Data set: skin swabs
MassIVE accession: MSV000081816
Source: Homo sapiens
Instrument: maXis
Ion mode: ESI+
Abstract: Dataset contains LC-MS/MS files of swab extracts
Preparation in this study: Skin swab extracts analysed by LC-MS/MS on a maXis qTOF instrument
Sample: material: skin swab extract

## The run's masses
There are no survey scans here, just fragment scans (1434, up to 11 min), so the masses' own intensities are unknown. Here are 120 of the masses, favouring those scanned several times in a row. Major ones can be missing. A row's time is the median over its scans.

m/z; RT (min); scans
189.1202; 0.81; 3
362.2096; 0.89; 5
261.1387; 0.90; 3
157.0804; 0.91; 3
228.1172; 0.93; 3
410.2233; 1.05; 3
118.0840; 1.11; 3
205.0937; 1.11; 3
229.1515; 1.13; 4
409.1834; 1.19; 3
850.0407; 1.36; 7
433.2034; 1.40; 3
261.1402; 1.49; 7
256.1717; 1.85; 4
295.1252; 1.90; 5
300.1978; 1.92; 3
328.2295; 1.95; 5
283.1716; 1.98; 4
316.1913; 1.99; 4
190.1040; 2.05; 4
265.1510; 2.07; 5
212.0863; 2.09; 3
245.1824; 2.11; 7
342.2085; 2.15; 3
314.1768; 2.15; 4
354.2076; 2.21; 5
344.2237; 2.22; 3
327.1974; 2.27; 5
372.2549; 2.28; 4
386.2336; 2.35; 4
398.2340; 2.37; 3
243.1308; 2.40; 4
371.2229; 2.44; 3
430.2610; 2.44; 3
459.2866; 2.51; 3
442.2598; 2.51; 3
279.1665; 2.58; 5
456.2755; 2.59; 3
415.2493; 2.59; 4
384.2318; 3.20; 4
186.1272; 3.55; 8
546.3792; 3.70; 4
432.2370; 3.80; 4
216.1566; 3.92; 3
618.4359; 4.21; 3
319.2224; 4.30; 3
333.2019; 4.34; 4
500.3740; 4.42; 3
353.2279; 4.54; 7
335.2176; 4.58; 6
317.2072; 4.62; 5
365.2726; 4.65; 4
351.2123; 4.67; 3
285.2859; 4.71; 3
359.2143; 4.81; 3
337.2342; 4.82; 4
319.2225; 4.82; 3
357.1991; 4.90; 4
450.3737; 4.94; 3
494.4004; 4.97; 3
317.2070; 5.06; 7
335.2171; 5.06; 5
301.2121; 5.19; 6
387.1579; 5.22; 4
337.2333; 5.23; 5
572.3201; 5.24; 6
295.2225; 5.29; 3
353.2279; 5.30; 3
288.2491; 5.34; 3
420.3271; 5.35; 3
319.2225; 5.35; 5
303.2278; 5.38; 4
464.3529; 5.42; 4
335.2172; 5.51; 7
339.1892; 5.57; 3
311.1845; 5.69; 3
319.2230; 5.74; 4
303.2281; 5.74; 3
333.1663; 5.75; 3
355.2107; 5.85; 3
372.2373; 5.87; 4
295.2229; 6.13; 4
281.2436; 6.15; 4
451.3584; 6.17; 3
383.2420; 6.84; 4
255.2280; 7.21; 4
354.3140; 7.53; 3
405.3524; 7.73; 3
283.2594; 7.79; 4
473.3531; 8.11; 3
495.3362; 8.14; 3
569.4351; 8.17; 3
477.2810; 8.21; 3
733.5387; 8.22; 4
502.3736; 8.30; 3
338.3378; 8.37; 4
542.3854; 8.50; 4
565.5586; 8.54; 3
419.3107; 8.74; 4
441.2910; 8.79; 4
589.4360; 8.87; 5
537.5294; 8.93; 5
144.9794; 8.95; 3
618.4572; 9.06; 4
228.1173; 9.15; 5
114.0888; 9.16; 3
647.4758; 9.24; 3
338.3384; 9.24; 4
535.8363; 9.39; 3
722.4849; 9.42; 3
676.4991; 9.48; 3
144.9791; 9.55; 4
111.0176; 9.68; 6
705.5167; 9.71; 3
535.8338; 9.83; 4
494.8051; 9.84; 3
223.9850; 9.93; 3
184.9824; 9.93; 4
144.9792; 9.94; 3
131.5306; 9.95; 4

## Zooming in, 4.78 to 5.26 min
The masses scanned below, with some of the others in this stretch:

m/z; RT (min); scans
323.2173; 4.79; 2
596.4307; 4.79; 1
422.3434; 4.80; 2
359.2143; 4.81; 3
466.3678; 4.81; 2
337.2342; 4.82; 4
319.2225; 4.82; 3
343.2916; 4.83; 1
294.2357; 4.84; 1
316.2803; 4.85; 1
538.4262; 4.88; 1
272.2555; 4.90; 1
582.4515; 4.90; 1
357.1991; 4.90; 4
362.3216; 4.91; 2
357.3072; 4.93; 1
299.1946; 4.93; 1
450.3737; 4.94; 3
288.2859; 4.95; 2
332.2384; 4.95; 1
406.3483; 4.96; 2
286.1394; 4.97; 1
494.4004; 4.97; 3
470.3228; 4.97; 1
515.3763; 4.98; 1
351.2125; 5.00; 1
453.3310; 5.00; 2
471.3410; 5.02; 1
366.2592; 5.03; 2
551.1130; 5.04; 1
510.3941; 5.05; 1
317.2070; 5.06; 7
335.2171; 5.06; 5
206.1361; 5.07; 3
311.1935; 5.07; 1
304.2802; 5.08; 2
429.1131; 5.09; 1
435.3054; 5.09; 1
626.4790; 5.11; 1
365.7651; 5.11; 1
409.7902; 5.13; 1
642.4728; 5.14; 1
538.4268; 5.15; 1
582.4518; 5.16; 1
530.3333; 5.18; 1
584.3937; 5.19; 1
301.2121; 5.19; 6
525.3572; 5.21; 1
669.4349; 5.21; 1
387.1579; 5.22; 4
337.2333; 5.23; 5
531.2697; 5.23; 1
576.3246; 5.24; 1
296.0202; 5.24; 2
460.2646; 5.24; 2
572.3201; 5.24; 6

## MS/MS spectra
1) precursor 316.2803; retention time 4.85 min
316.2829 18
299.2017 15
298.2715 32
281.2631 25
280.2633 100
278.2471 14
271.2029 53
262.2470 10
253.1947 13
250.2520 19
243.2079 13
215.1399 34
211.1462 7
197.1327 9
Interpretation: Tentative composition C18H38NO3+. This scan alone may not settle the call.

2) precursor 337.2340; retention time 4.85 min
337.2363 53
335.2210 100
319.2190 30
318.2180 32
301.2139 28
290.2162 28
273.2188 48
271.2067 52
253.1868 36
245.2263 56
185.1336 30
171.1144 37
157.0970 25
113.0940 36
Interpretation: Tentative composition C20H33O4+. This scan alone may not settle the call.

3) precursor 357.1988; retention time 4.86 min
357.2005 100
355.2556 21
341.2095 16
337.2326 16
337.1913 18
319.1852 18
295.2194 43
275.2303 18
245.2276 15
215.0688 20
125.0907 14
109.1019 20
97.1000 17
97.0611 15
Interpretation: Tentative composition C20H30NaO4+. This ion alone may not settle the call.

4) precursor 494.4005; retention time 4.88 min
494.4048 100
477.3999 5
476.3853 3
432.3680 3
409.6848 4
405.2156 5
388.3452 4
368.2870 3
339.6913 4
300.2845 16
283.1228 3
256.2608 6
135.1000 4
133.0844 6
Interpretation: Tentative composition C26H56NO7+. This scan alone may not settle the call.

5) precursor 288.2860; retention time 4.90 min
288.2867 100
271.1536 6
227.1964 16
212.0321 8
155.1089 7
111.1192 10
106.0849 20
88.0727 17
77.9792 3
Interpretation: Tentative composition C17H38NO2+. This scan alone may not settle the call.

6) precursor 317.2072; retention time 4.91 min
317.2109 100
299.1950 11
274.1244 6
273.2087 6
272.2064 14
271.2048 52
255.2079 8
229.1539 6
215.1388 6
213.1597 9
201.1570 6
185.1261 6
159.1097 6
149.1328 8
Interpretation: Tentative composition C20H29O3+. This scan alone may not settle the call.

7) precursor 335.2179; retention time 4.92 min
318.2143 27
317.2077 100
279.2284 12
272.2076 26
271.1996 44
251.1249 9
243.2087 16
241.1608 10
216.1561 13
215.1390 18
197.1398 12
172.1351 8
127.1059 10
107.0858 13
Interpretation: C20H31O4+; most likely C20H30O4 as [M+H]+. No structure assigned. This scan alone may not settle the call.
Peak formulas, by exact mass: 107.0858 C8H11+; 241.1608 C17H21O+; 243.2087 C18H27+ (C2H4O4 lost); 251.1249 C14H19O4+ (C6H12 lost); 279.2284 C18H31O2+ (C2O2 lost); 317.2077 C20H29O3+ (H2O lost)

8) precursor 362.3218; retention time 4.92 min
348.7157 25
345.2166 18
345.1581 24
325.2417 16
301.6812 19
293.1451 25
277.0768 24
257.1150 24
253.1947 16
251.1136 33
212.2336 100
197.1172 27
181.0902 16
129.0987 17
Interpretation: Tentative composition C20H44NO4+. This scan alone may not settle the call.

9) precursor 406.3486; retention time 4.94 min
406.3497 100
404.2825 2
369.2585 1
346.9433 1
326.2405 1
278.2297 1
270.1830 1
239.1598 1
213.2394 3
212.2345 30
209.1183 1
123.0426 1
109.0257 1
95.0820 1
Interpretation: C22H48NO5+; most likely C22H47NO5 as [M+H]+. No structure assigned. This scan alone may not settle the call.
Structure candidates for C22H47NO5 [M+H]+, most likely first: CCCCCCCCCCCCNCCOCCOCCOCCOCCO (in silico) (17%); none of these (83%)
Peak formulas, by exact mass: 212.2345 C14H30N+; 406.3497 precursor

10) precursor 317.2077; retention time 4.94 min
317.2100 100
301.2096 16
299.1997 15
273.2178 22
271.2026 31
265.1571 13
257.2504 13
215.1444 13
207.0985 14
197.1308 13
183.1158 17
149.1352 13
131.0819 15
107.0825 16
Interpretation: The ion is C20H29O3+. This scan alone may not settle the call.

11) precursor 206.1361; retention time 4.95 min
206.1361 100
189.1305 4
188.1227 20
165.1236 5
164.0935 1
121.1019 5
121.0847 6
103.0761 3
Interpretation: Tentative composition C9H20NO4+. This scan alone may not settle the call.

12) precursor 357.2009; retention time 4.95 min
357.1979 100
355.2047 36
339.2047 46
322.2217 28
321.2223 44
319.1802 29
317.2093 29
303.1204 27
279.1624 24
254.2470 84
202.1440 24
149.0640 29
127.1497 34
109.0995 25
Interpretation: Mass differences fit HCl to 321.2223. Small ions: 127.1497 C9H19+. No formula scored well. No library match.

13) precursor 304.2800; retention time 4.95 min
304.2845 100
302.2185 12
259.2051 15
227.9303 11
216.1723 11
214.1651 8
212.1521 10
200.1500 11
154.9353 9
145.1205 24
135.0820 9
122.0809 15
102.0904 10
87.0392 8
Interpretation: No formula scored well. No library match.

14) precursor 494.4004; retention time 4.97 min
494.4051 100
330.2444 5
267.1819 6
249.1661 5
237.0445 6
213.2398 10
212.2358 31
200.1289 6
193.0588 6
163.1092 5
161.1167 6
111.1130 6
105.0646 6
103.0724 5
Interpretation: Tentative composition C26H56NO7+. This scan alone may not settle the call.

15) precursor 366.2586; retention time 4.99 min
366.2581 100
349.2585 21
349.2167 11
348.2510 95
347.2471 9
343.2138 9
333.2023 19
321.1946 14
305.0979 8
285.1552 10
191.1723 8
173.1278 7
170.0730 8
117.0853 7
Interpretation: Mass differences fit H2O to 348.2510. Ranked ion formulas (unconfirmed): C16H36N3O6+ 0.15. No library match.

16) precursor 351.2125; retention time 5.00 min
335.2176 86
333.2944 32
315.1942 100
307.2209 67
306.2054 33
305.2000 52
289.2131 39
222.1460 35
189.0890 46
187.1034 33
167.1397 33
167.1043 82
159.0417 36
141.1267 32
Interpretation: The ion is C20H31O5+. This scan alone may not settle the call. Much of the strong signal is not assigned to this ion.

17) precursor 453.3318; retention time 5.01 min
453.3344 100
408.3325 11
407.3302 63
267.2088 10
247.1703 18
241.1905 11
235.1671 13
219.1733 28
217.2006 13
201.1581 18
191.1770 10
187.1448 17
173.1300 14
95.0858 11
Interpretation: The ion is C30H45O3+. This scan alone may not settle the call.
Peak formulas, by exact mass: 95.0858 C7H11+; 191.1770 C14H23+; 219.1733 C15H23O+; 235.1671 C15H23O2+; 247.1703 C16H23O2+; 267.2088 C20H27+; 407.3302 C29H43O+ (CH2O2 lost); 453.3344 precursor

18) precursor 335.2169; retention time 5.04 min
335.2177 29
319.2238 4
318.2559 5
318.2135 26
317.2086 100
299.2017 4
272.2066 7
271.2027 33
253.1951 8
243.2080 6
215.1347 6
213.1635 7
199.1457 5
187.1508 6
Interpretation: Mass differences fit H2O to 317.2086, CH2O2 + H2O to 271.2027. No formula scored well. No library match.

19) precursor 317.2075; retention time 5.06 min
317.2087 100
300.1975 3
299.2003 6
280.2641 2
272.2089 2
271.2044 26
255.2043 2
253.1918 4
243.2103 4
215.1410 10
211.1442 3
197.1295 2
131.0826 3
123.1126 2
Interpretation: C20H29O3+; most likely C20H28O3 as [M+H]+. No structure assigned. This scan alone may not settle the call.
Structure candidates for C20H28O3 [M+H]+, most likely first: 7-oxo-13-epi-pimara-8,15-dien-18-oic acid, C=CC1(C)CCC2=C(C1)C(=O)CC1C(C)(C(=O)O)CCCC21C (29%); Gibberellin A12 aldehyde, C=C1CC23CC1CCC2C1(C)CCCC(C)(C(=O)O)C1C3C=O (20%); none of these (51%)
Peak formulas, by exact mass: 215.1410 C15H19O+; 243.2103 C18H27+ (C2H2O3 lost); 253.1918 C19H25+ (CH2O2 + H2O lost); 271.2044 C19H27O+ (CH2O2 lost); 299.2003 C20H27O2+ (H2O lost); 317.2087 precursor

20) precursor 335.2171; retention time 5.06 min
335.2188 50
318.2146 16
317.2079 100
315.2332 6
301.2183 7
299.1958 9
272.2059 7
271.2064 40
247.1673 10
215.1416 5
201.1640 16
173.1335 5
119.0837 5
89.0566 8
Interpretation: C20H31O4+; most likely C20H30O4 as [M+H]+. No structure assigned. This scan alone may not settle the call.
Peak formulas, by exact mass: 119.0837 C9H11+; 173.1335 C13H17+; 201.1640 C15H21+; 215.1416 C15H19O+; 247.1673 C16H23O2+ (C4H8O2 lost); 271.2064 C19H27O+ (CH2O2 + H2O lost); 317.2079 C20H29O3+ (H2O lost); 335.2188 precursor

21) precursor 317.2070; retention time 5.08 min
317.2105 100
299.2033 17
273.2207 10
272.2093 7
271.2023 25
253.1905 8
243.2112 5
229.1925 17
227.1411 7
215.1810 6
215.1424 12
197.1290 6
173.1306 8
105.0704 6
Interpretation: C20H29O3+; most likely C20H28O3 as [M+H]+. No structure assigned. This scan alone may not settle the call.
Structure candidates for C20H28O3 [M+H]+, most likely first: 7-oxo-13-epi-pimara-8,15-dien-18-oic acid, C=CC1(C)CCC2=C(C1)C(=O)CC1C(C)(C(=O)O)CCCC21C (26%); Gibberellin A12 aldehyde, C=C1CC23CC1CCC2C1(C)CCCC(C)(C(=O)O)C1C3C=O (18%); none of these (56%)
Peak formulas, by exact mass: 105.0704 C8H9+; 173.1306 C13H17+; 215.1424 C15H19O+; 215.1810 C16H23+; 227.1411 C16H19O+ (C4H10O2 lost); 229.1925 C17H25+ (C3H4O3 lost); 243.2112 C18H27+ (C2H2O3 lost); 271.2023 C19H27O+ (CH2O2 lost); 273.2207 C19H29O+ (CO2 lost); 299.2033 C20H27O2+ (H2O lost); 317.2105 precursor

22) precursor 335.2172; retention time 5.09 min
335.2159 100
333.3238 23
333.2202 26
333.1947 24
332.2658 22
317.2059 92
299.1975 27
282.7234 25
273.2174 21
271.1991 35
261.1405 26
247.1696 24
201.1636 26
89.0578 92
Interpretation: Mass differences fit H2O to 317.2059, 2 H2O to 299.1975, CH2O2 + H2O to 271.1991. Ranked ion formulas (unconfirmed): C15H31N2O6+ 0.56. Top candidate: [M+H]+ of C15H30N2O6. Under C15H31N2O6+: fragment formulas: 317.2059 C15H29N2O5+, 299.1975 C15H27N2O4+, 273.2174 C14H29N2O3+, 271.1991 C14H27N2O3+, 89.0578 C4H9O2+. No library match.

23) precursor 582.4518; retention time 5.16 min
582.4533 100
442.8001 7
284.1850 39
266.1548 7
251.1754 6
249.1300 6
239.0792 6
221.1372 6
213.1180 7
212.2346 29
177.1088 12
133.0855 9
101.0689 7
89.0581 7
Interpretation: Tentative composition C30H64NO9+. This spectrum alone may not be enough to confirm it.

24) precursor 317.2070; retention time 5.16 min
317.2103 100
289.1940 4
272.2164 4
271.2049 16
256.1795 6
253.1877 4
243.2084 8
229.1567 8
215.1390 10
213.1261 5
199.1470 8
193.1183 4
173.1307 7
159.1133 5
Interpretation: The ion is C20H29O3+. This scan alone may not settle the call.

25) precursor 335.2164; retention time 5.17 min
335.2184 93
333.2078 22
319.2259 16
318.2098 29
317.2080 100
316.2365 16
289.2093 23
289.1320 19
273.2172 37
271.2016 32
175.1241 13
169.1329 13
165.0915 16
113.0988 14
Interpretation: Tentative composition C15H31N2O6+. This ion alone may not settle the call.
Peak formulas, by exact mass: 165.0915 C10H13O2+; 169.1329 C9H17N2O+; 175.1241 C11H15N2+; 271.2016 C14H27N2O3+ (CH2O2 + H2O lost); 273.2172 C14H29N2O3+ (CH2O3 lost); 289.2093 C14H29N2O4+ (CH2O2 lost); 317.2080 C15H29N2O5+ (H2O lost); 335.2184 precursor

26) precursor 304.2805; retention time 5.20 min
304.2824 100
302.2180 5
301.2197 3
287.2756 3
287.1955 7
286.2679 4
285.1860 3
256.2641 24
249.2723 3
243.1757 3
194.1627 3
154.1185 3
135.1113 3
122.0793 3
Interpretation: Mass differences fit H2O to 286.2679. Small ions: 122.0793 C4H12NO3+. No formula scored well. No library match.

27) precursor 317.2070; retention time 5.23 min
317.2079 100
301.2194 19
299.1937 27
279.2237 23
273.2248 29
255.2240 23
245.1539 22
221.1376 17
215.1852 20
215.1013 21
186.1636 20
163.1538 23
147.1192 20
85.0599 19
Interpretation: Tentative composition C20H29O3+. This scan alone may not settle the call. Much of the strong signal is not assigned to this ion.

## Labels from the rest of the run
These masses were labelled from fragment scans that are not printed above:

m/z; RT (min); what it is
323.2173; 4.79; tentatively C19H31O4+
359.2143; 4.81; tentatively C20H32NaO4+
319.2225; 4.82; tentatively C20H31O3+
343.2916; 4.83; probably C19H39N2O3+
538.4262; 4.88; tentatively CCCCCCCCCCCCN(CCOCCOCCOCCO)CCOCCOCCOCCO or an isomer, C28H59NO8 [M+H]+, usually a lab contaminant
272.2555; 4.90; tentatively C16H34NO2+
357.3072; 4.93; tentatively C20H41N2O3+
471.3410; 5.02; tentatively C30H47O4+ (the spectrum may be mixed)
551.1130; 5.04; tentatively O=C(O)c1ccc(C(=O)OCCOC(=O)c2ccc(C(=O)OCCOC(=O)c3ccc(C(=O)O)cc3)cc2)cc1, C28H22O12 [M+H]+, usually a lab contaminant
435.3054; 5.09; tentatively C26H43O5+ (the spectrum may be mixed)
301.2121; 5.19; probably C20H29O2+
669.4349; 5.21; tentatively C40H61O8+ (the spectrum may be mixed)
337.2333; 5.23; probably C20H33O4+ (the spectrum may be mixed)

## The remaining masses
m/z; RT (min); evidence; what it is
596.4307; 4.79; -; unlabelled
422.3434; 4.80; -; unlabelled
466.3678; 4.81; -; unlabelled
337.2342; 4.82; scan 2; tentatively C20H33O4+
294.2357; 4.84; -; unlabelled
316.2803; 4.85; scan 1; tentatively C18H38NO3+
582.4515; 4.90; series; probably a PEG-type polymer or detergent, one of a series with steps of C2H4O
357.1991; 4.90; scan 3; tentatively C20H30NaO4+
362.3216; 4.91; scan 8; tentatively C20H44NO4+, in a PEG-type series, so probably a contaminant
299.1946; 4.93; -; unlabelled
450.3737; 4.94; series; probably a PEG-type polymer or detergent, one of a series with steps of C2H4O
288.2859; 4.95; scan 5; tentatively C17H38NO2+
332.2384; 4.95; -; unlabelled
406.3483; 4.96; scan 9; probably C22H47NO5 [M+H]+, in a PEG-type series, so probably a contaminant
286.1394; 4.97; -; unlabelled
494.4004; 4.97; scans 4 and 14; tentatively C26H56NO7+, in a PEG-type series, so probably a contaminant
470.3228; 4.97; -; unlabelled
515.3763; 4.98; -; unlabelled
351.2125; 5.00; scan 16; probably C20H31O5+ (the spectrum may be mixed)
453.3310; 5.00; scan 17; probably C30H45O3+
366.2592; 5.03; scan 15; unlabelled
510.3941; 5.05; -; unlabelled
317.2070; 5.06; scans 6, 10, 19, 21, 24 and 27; probably C20H28O3 [M+H]+
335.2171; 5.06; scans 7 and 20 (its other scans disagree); probably C20H30O4 [M+H]+
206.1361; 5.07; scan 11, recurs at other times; tentatively C9H20NO4+ (perhaps background, or a peak's tail)
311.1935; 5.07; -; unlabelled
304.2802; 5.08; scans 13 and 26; unlabelled
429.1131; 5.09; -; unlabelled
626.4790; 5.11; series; probably a PEG-type polymer or detergent, one of a series with steps of C2H4O
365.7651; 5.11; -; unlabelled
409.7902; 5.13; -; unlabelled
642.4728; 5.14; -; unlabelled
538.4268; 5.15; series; probably a PEG-type polymer or detergent, one of a series with steps of C2H4O
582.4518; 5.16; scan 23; tentatively C30H64NO9+, in a PEG-type series, so probably a contaminant
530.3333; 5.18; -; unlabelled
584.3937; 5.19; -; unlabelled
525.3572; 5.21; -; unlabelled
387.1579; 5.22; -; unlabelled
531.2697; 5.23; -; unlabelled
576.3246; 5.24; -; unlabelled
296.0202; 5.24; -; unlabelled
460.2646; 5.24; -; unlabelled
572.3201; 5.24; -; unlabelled